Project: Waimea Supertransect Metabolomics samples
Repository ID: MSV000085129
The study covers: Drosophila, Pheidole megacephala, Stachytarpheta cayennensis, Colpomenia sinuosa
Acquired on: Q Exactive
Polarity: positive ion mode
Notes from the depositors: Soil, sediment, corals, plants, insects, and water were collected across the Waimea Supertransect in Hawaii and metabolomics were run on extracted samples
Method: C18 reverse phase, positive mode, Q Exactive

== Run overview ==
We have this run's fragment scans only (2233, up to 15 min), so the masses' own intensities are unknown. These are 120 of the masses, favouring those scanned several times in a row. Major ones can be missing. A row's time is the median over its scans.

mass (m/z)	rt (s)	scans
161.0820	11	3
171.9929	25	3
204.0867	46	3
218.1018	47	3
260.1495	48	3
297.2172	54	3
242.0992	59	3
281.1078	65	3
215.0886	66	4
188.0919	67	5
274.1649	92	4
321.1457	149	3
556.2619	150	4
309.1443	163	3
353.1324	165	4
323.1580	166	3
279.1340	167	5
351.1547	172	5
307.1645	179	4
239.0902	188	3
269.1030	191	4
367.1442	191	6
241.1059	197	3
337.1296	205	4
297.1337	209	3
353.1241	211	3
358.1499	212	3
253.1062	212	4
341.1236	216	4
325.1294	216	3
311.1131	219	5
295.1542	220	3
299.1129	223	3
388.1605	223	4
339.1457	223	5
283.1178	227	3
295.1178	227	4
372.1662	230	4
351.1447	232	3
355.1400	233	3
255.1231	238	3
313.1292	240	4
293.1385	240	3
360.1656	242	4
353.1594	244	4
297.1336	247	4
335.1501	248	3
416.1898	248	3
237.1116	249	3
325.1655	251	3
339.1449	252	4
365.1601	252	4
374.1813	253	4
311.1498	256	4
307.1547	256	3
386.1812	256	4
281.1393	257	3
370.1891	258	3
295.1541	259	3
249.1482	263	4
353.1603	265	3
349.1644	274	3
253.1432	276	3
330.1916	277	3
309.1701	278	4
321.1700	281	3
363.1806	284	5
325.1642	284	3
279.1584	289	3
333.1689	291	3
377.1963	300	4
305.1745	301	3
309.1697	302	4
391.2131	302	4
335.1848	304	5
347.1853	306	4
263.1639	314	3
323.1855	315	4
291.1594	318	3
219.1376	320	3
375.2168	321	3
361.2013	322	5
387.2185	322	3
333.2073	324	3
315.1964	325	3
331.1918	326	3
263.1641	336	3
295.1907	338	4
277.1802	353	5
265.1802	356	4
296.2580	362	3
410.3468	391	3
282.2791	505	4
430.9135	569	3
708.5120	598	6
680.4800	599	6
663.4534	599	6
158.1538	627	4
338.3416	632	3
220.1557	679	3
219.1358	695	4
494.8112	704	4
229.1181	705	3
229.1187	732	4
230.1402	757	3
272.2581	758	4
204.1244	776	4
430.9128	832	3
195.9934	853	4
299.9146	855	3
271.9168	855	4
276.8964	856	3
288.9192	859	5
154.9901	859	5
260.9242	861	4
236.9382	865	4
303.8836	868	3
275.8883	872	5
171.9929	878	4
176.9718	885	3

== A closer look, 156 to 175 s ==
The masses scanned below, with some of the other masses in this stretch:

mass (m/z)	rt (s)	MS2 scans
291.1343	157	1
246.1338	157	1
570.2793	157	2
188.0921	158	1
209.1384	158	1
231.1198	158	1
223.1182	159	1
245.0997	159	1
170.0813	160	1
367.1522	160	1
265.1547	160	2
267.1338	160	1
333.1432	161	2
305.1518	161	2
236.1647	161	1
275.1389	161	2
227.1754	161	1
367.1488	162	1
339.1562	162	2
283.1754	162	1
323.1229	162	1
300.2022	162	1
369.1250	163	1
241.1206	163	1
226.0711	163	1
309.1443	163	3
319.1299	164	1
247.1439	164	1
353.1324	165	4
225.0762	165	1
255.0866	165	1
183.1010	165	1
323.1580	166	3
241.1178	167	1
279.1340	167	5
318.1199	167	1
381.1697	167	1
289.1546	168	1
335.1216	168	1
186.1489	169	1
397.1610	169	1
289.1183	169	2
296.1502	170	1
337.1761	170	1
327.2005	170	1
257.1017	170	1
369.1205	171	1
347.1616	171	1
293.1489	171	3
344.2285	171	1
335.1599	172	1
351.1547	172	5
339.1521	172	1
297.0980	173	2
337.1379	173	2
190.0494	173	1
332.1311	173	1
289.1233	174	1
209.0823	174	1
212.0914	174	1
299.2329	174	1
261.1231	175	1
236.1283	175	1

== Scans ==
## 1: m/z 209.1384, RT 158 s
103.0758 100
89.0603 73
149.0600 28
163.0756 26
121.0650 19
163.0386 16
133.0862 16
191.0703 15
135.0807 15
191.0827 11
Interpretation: [M+H]+ of C9H20O5; a weak lead is COCCOCCOCCOCCO or something close to it.
Peaks:
89.0603 C4H9O2+
103.0758 C5H11O2+
121.0650 C8H9O+
133.0862 C6H13O3+ (loss of C3H8O2)
Structure candidates for C9H20O5 [M+H]+, most likely first:
COCCOCCOCCOCCO (0.42)
something else (0.58)

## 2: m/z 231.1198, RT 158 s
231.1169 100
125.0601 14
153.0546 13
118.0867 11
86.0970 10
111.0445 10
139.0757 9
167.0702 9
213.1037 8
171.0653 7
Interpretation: Elutes with scan 1, and together they fit one molecule, C9H20O5, as [M+H]+ there and [M+Na]+ here. From this scan alone: No confident match or formula.

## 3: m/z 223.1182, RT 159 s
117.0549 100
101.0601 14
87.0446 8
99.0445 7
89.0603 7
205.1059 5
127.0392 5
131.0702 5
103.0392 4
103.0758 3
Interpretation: Likely formula C9H18O6 ([M+H]+, ion C9H19O6+).
Peaks:
87.0446 C4H7O2+
89.0603 C4H9O2+
99.0445 C5H7O2+
101.0601 C5H9O2+
117.0549 C5H9O3+
127.0392 C6H7O3+
131.0702 C6H11O3+ (loss of C3H8O3)

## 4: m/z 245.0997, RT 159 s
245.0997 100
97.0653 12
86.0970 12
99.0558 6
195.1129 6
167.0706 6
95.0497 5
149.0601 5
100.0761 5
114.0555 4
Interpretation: Appears at about the same time as scan 3, and the two masses fit one molecule, C9H18O6, as [M+H]+ there and [M+Na]+ here. Going by this scan only: Low-mass fragments fit 114.0555 C5H8NO2+, 99.0558 C4H7N2O+, 95.0497 C6H7O+, 86.0970 C5H12N+. Commonly read as 86.0970 (leucine or isoleucine immonium), though other structures fit.

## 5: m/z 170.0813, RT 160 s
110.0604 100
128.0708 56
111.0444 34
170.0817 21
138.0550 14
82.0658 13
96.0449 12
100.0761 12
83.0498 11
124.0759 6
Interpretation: Ion formula C8H12NO3+; adduct and structure open.
Peaks:
82.0658 C5H8N+ (loss of C3H4O3)
83.0498 C5H7O+ (loss of C3H5NO2)
96.0449 C5H6NO+ (loss of C3H6O2)
100.0761 C5H10NO+ (loss of C3H2O2)
110.0604 C6H8NO+ (loss of C2H4O2)
111.0444 C6H7O2+ (loss of C2H5NO)
124.0759 C7H10NO+ (loss of CH2O2)
128.0708 C6H10NO2+ (loss of C2H2O)
138.0550 C7H8NO2+ (loss of CH4O)
170.0817 precursor

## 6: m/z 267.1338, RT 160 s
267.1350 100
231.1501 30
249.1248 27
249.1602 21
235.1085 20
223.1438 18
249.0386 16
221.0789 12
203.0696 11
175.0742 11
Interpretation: Ion formula probably C13H19N2O4+.
Peaks:
223.1438 C12H19N2O2+ (loss of CO2)
235.1085 C12H15N2O3+ (loss of CH4O)
249.1248 C13H17N2O3+ (loss of H2O)
267.1350 precursor
Structure candidates for C13H18N2O4 [M+H]+, most likely first:
COc1cc(OC)nc(C2CCCCC2C(=O)O)n1 (0.37)
something else (0.63)

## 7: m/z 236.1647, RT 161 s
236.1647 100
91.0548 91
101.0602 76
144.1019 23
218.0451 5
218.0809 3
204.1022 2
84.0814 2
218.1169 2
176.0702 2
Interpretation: Ion formula C14H22NO2+; adduct and structure open.
Peaks:
91.0548 C7H7+
101.0602 C5H9O2+
144.1019 C7H14NO2+ (loss of C7H8)
236.1647 precursor
Structure candidates, most likely first:
benzyl-(4-methoxy-4-oxobutyl)-dimethylazanium, COC(=O)CCC[N+](C)(C)Cc1ccccc1 as [M]+ (0.24)
5-(1-phenylpropan-2-ylamino)pentanoic acid, CC(Cc1ccccc1)NCCCCC(=O)O as [M+H]+ (0.05)
something else (0.71)

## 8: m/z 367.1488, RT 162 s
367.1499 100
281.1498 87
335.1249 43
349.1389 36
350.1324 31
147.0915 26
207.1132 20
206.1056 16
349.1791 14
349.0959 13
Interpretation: Likely formula C17H22N2O7 ([M+H]+, ion C17H23N2O7+). This scan alone may not settle the call.
Peaks:
147.0915 C9H11N2+
206.1056 C11H14N2O2+•
207.1132 C11H15N2O2+
281.1498 C14H21N2O4+ (loss of C3H2O3)
335.1249 C16H19N2O6+ (loss of CH4O)
349.1389 C17H21N2O6+ (loss of H2O)
367.1499 precursor

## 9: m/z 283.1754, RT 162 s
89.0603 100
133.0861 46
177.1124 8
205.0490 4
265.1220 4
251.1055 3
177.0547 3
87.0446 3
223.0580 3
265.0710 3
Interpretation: [M+H]+ of C12H26O7, probably Hexaethylene glycol, OCCOCCOCCOCCOCCOCCO. Class: Organooxygen compounds.
Peaks:
89.0603 C4H9O2+ from *CCOCCO
133.0861 C6H13O3+ from *CCOCCOCCO
177.1124 C8H17O4+ from *CCOCCOCCOCCO
Structure candidates for C12H26O7 [M+H]+, most likely first:
Hexaethylene glycol, OCCOCCOCCOCCOCCOCCO (0.81)
something else (0.19)

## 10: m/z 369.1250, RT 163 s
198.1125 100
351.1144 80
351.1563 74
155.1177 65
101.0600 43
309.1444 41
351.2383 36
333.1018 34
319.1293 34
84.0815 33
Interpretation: Mass differences fit H2O to 351.1144. Low-mass fragments fit 84.0815 C5H10N+. Commonly read as 84.0815 (lysine or pipecolate immonium), though other structures fit.

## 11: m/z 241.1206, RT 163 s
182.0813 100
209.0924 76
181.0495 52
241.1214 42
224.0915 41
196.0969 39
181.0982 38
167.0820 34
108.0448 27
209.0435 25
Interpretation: Ion formula probably C14H18NaO2+. Another ion of the same compound would help confirm this.

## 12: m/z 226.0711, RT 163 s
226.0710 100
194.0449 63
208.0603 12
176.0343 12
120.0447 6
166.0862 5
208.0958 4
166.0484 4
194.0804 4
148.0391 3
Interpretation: Likely formula C10H11NO5 ([M+H]+, ion C10H12NO5+).
Peaks:
120.0447 C7H6NO+
148.0391 C8H6NO2+ (loss of C2H6O3)
176.0343 C9H6NO3+
194.0449 C9H8NO4+ (loss of CH4O)
208.0603 C10H10NO4+ (loss of H2O)
226.0710 precursor

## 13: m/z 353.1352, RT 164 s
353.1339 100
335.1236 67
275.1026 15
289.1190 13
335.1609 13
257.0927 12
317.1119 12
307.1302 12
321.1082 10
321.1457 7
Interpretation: Ion formula probably C16H21N2O7+.
Peaks:
257.0927 C14H13N2O3+
275.1026 C14H15N2O4+ (loss of C2H6O3)
289.1190 C15H17N2O4+ (loss of CH2O2 + H2O)
307.1302 C15H19N2O5+ (loss of CH2O2)
321.1082 C15H17N2O6+ (loss of CH4O)
335.1236 C16H19N2O6+ (loss of H2O)
353.1339 precursor

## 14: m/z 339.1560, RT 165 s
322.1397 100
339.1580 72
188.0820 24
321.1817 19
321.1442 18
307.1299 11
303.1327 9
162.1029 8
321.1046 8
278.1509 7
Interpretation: Ion formula probably C16H23N2O6+. This scan alone may not settle the call.

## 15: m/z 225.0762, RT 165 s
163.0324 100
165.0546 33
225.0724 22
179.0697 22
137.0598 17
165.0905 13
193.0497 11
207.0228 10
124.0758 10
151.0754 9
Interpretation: Likely formula C11H12O5 ([M+H]+, ion C11H13O5+).

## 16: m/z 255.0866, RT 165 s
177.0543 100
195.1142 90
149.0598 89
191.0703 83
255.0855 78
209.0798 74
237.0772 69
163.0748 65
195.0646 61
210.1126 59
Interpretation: Ion formula C12H15O6+; adduct and structure open.
Peaks:
149.0598 C9H9O2+
177.0543 C10H9O3+ (loss of C2H6O3)
191.0703 C11H11O3+ (loss of CH2O2 + H2O)
237.0772 C12H13O5+ (loss of H2O)
255.0855 precursor

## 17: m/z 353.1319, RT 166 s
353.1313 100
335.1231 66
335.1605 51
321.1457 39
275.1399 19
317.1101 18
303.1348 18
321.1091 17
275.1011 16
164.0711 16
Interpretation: Ion formula probably C17H19F2N2O4+.
Peaks:
164.0711 C9H10NO2+
275.1011 C15H13F2N2O+ (loss of C2H6O3)
275.1399 C15H19N2O3+ (loss of C2F2O)
303.1348 C16H19N2O4+ (loss of CF2)
317.1101 C17H15F2N2O2+ (loss of 2 H2O)
335.1231 C17H17F2N2O3+ (loss of H2O)
353.1313 precursor

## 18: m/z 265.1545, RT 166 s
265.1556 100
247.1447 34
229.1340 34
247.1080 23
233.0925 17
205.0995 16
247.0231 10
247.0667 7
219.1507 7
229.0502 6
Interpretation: Likely formula C14H20N2O3 ([M+H]+, ion C14H21N2O3+).
Peaks:
219.1507 C13H19N2O+ (loss of CH2O2)
229.1340 C14H17N2O+ (loss of 2 H2O)
247.1447 C14H19N2O2+ (loss of H2O)
265.1556 precursor

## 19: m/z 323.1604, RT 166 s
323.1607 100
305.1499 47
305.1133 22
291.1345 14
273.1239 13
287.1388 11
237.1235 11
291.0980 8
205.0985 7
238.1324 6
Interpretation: Ion formula probably C16H23N2O5+.
Peaks:
205.0985 C11H13N2O2+
237.1235 C12H17N2O3+ (loss of C4H6O2)
238.1324 C12H18N2O3+•
273.1239 C15H17N2O3+
287.1388 C16H19N2O3+ (loss of 2 H2O)
291.1345 C15H19N2O4+ (loss of CH4O)
305.1499 C16H21N2O4+ (loss of H2O)
323.1607 precursor

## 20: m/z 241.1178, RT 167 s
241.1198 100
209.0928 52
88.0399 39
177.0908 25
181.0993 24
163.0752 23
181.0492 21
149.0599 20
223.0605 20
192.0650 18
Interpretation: Ion formula probably C11H17N2O4+.
Peaks:
88.0399 C3H6NO2+
149.0599 C9H9O2+ (loss of C2H8N2O2)
163.0752 C10H11O2+ (loss of CH6N2O2)
181.0492 C9H9O4+ (loss of C2H8N2)
192.0650 C10H10NO3+
209.0928 C10H13N2O3+ (loss of CH4O)
241.1198 precursor

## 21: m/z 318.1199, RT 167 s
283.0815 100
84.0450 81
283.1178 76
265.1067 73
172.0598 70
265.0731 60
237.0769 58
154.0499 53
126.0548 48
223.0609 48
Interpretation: Low-mass fragments fit 84.0450 C4H6NO+. Commonly read as 84.0450 (glutamate or glutamine fragment), though other structures fit.

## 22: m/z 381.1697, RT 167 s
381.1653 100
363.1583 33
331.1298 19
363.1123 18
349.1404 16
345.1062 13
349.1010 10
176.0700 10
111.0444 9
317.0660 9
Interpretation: Not annotated.

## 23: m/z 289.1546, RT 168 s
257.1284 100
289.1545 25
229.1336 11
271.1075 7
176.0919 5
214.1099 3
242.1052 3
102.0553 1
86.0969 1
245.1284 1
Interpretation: [M+H]+ of C16H20N2O3; best candidate, uncertain: COC(=O)c1ccc(C)cc1C1=NC(C)(C(C)C)C(=O)N1.
Peaks:
229.1336 C14H17N2O+ (loss of C2H4O2)
257.1284 C15H17N2O2+ (loss of CH4O)
289.1545 precursor
Structure candidates for C16H20N2O3 [M+H]+, most likely first:
COC(=O)c1ccc(C)cc1C1=NC(C)(C(C)C)C(=O)N1 (0.62)
Imazamethabenz methyl (meta), COC(=O)c1cc(C)ccc1C1=NC(C)(C(C)C)C(=O)N1 (0.16)
Rollipyrrole, C=CC1=C(C)C(=O)NC1(C=C1NC(=O)C(CC)=C1C)OC (0.06)
CCC1=C(C)C(=O)NC1=Cc1[nH]c(C)c(C(=O)OC)c1C (0.04)
something else (0.12)

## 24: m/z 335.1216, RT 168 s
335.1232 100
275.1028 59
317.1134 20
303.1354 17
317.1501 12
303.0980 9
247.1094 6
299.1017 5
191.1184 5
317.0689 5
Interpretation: Mass differences fit H2O to 317.1134, C2H4O2 to 275.1028. Formula candidates: C14H20N2NaO6+, score 0.38.

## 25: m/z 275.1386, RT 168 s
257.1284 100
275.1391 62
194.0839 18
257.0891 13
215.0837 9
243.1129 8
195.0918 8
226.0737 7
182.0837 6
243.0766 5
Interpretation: Ion formula probably C15H19N2O3+.
Peaks:
194.0839 C13H10N2+•
195.0918 C13H11N2+
243.1129 C14H15N2O2+ (loss of CH4O)
257.1284 C15H17N2O2+ (loss of H2O)
275.1391 precursor

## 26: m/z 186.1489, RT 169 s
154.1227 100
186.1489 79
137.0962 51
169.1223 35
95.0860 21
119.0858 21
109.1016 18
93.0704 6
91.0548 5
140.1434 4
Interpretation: Ion formula C10H20NO2+; adduct and structure open. Class: Carboxylic acids and derivatives.
Peaks:
91.0548 C7H7+
93.0704 C7H9+
95.0860 C7H11+ (loss of C3H9NO2)
109.1016 C8H13+ (loss of C2H7NO2)
119.0858 C9H11+
137.0962 C9H13O+
140.1434 C9H18N+ (loss of CH2O2)
154.1227 C9H16NO+ (loss of CH4O)
169.1223 C10H17O2+ (loss of NH3)
186.1489 precursor

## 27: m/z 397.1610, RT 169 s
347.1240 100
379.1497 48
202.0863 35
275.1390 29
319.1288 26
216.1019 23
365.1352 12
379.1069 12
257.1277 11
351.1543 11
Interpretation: Best formula C18H24N2O8 as [M+H]+; not identified further.
Peaks:
202.0863 C12H12NO2+
216.1019 C13H14NO2+
257.1277 C12H19NO5+•
275.1390 C15H19N2O3+
319.1288 C16H19N2O5+ (loss of C2H6O3)
347.1240 C17H19N2O6+
351.1543 C17H23N2O6+ (loss of CH2O2)
365.1352 C17H21N2O7+ (loss of CH4O)
379.1497 C18H23N2O7+ (loss of H2O)

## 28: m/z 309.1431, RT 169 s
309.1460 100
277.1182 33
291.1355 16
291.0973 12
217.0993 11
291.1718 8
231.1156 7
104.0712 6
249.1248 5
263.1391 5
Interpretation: Likely formula C15H20N2O5 ([M+H]+, ion C15H21N2O5+). This scan alone may not settle the call.
Peaks:
104.0712 C4H10NO2+
249.1248 C13H17N2O3+ (loss of C2H4O2)
263.1391 C14H19N2O3+ (loss of CH2O2)
277.1182 C14H17N2O4+ (loss of CH4O)
291.1355 C15H19N2O4+ (loss of H2O)
309.1460 precursor

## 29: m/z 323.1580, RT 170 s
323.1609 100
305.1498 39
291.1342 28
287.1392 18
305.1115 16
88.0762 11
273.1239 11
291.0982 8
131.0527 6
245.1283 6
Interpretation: Ion formula probably C16H23N2O5+. Another ion of the same compound would help confirm this.
Peaks:
88.0762 C4H10NO+
245.1283 C14H17N2O2+ (loss of C2H6O3)
273.1239 C15H17N2O3+
287.1392 C16H19N2O3+ (loss of 2 H2O)
291.1342 C15H19N2O4+ (loss of CH4O)
305.1498 C16H21N2O4+ (loss of H2O)
323.1609 precursor

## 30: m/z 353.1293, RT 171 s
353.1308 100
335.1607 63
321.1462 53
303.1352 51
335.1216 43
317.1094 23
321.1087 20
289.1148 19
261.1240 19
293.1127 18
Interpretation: Ion formula probably C17H19F2N2O4+.
Peaks:
289.1148 C16H15F2N2O+ (loss of CH2O2 + H2O)
303.1352 C16H19N2O4+ (loss of CF2)
317.1094 C17H15F2N2O2+ (loss of 2 H2O)
335.1216 C17H17F2N2O3+ (loss of H2O)
353.1308 precursor

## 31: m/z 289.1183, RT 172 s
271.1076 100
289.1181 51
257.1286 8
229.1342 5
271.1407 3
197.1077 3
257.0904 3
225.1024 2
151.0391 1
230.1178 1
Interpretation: Ion formula C15H17N2O4+; adduct and structure open.
Peaks:
271.1076 C15H15N2O3+ (loss of H2O)
289.1181 precursor

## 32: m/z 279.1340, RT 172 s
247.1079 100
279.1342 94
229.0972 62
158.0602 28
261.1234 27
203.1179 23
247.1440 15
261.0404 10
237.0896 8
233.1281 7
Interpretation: Ion formula probably C14H19N2O4+. This scan alone may not settle the call.
Peaks:
158.0602 C10H8NO+
203.1179 C12H15N2O+ (loss of C2H4O3)
229.0972 C13H13N2O2+
233.1281 C13H17N2O2+ (loss of CH2O2)
247.1079 C13H15N2O3+ (loss of CH4O)
261.1234 C14H17N2O3+ (loss of H2O)
279.1342 precursor

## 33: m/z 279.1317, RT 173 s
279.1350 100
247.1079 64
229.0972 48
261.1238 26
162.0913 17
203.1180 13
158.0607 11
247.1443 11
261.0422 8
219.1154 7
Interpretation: No confident match or formula.

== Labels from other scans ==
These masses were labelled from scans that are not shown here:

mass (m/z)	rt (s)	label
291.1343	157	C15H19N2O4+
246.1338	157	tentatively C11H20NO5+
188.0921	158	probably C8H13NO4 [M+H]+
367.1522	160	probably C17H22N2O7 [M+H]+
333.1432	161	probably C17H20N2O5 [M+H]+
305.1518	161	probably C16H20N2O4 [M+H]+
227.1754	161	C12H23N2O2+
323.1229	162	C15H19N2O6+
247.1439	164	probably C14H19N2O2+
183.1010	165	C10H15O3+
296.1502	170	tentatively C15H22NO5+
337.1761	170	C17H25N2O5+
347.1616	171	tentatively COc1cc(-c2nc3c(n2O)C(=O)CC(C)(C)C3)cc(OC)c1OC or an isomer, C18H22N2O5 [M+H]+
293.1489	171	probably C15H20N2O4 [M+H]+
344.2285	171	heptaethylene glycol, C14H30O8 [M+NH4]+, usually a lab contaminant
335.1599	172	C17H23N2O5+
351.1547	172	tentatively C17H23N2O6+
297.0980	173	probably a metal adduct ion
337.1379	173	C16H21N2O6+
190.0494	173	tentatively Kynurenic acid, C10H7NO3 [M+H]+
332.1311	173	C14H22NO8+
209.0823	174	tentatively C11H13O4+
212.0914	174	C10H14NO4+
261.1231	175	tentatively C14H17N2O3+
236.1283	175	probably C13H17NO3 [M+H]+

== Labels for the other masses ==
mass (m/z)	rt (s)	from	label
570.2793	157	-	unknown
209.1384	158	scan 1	tentatively COCCOCCOCCOCCO or an isomer, C9H20O5 [M+H]+, usually a lab contaminant
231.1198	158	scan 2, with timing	probably [M+Na]+ of the molecule that gives 209.1384 (tentatively COCCOCCOCCOCCO or an isomer), usually a lab contaminant
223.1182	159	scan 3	probably C9H18O6 [M+H]+
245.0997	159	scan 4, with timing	probably [M+Na]+ of the molecule that gives 223.1182 (C9H18O6)
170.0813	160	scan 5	C8H12NO3+
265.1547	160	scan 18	probably C14H20N2O3 [M+H]+
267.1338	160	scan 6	tentatively C13H19N2O4+
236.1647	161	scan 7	C14H22NO2+
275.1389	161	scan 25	tentatively C15H19N2O3+
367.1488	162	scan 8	probably C17H22N2O7 [M+H]+
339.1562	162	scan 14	tentatively C16H23N2O6+
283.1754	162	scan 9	likely Hexaethylene glycol, C12H26O7 [M+H]+, usually a lab contaminant
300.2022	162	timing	probably [M+NH4]+ of the molecule that gives 283.1754 (likely Hexaethylene glycol), usually a lab contaminant
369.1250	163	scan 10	unknown
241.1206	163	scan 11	tentatively C14H18NaO2+
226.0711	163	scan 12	probably C10H11NO5 [M+H]+
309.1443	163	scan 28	probably C15H20N2O5 [M+H]+
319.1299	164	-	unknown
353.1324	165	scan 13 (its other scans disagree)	tentatively C16H21N2O7+
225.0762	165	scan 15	probably C11H12O5 [M+H]+
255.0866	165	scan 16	C12H15O6+
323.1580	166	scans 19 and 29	tentatively C16H23N2O5+
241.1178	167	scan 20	tentatively C11H17N2O4+
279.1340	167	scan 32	tentatively C14H19N2O4+
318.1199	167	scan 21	unknown
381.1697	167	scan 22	unknown
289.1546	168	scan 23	tentatively COC(=O)c1ccc(C)cc1C1=NC(C)(C(C)C)C(=O)N1, C16H20N2O3 [M+H]+
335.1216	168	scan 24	unknown
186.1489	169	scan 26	C10H20NO2+
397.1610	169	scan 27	probably C18H24N2O8 [M+H]+
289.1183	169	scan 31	C15H17N2O4+
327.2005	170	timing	probably [M+H]+ of the molecule that gives 344.2285 (heptaethylene glycol), usually a lab contaminant
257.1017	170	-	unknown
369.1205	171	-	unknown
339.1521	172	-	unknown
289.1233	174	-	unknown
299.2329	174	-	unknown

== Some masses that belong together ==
- At 158 s, 2 masses probably come from one molecule, tentatively COCCOCCOCCOCCO or an isomer (C9H20O5), usually a lab contaminant: 209.1384 [M+H]+ and 231.1198 [M+Na]+.
- At 159 s, 2 masses probably come from one molecule, C9H18O6: 223.1182 [M+H]+ and 245.0997 [M+Na]+.
- At 162 s, 2 masses probably come from one molecule, likely Hexaethylene glycol (C12H26O7), usually a lab contaminant: 283.1754 [M+H]+ and 300.2022 [M+NH4]+.
- At 171 s, 2 masses probably come from one molecule, heptaethylene glycol (C14H30O8), usually a lab contaminant: 344.2285 [M+NH4]+ and 327.2005 [M+H]+.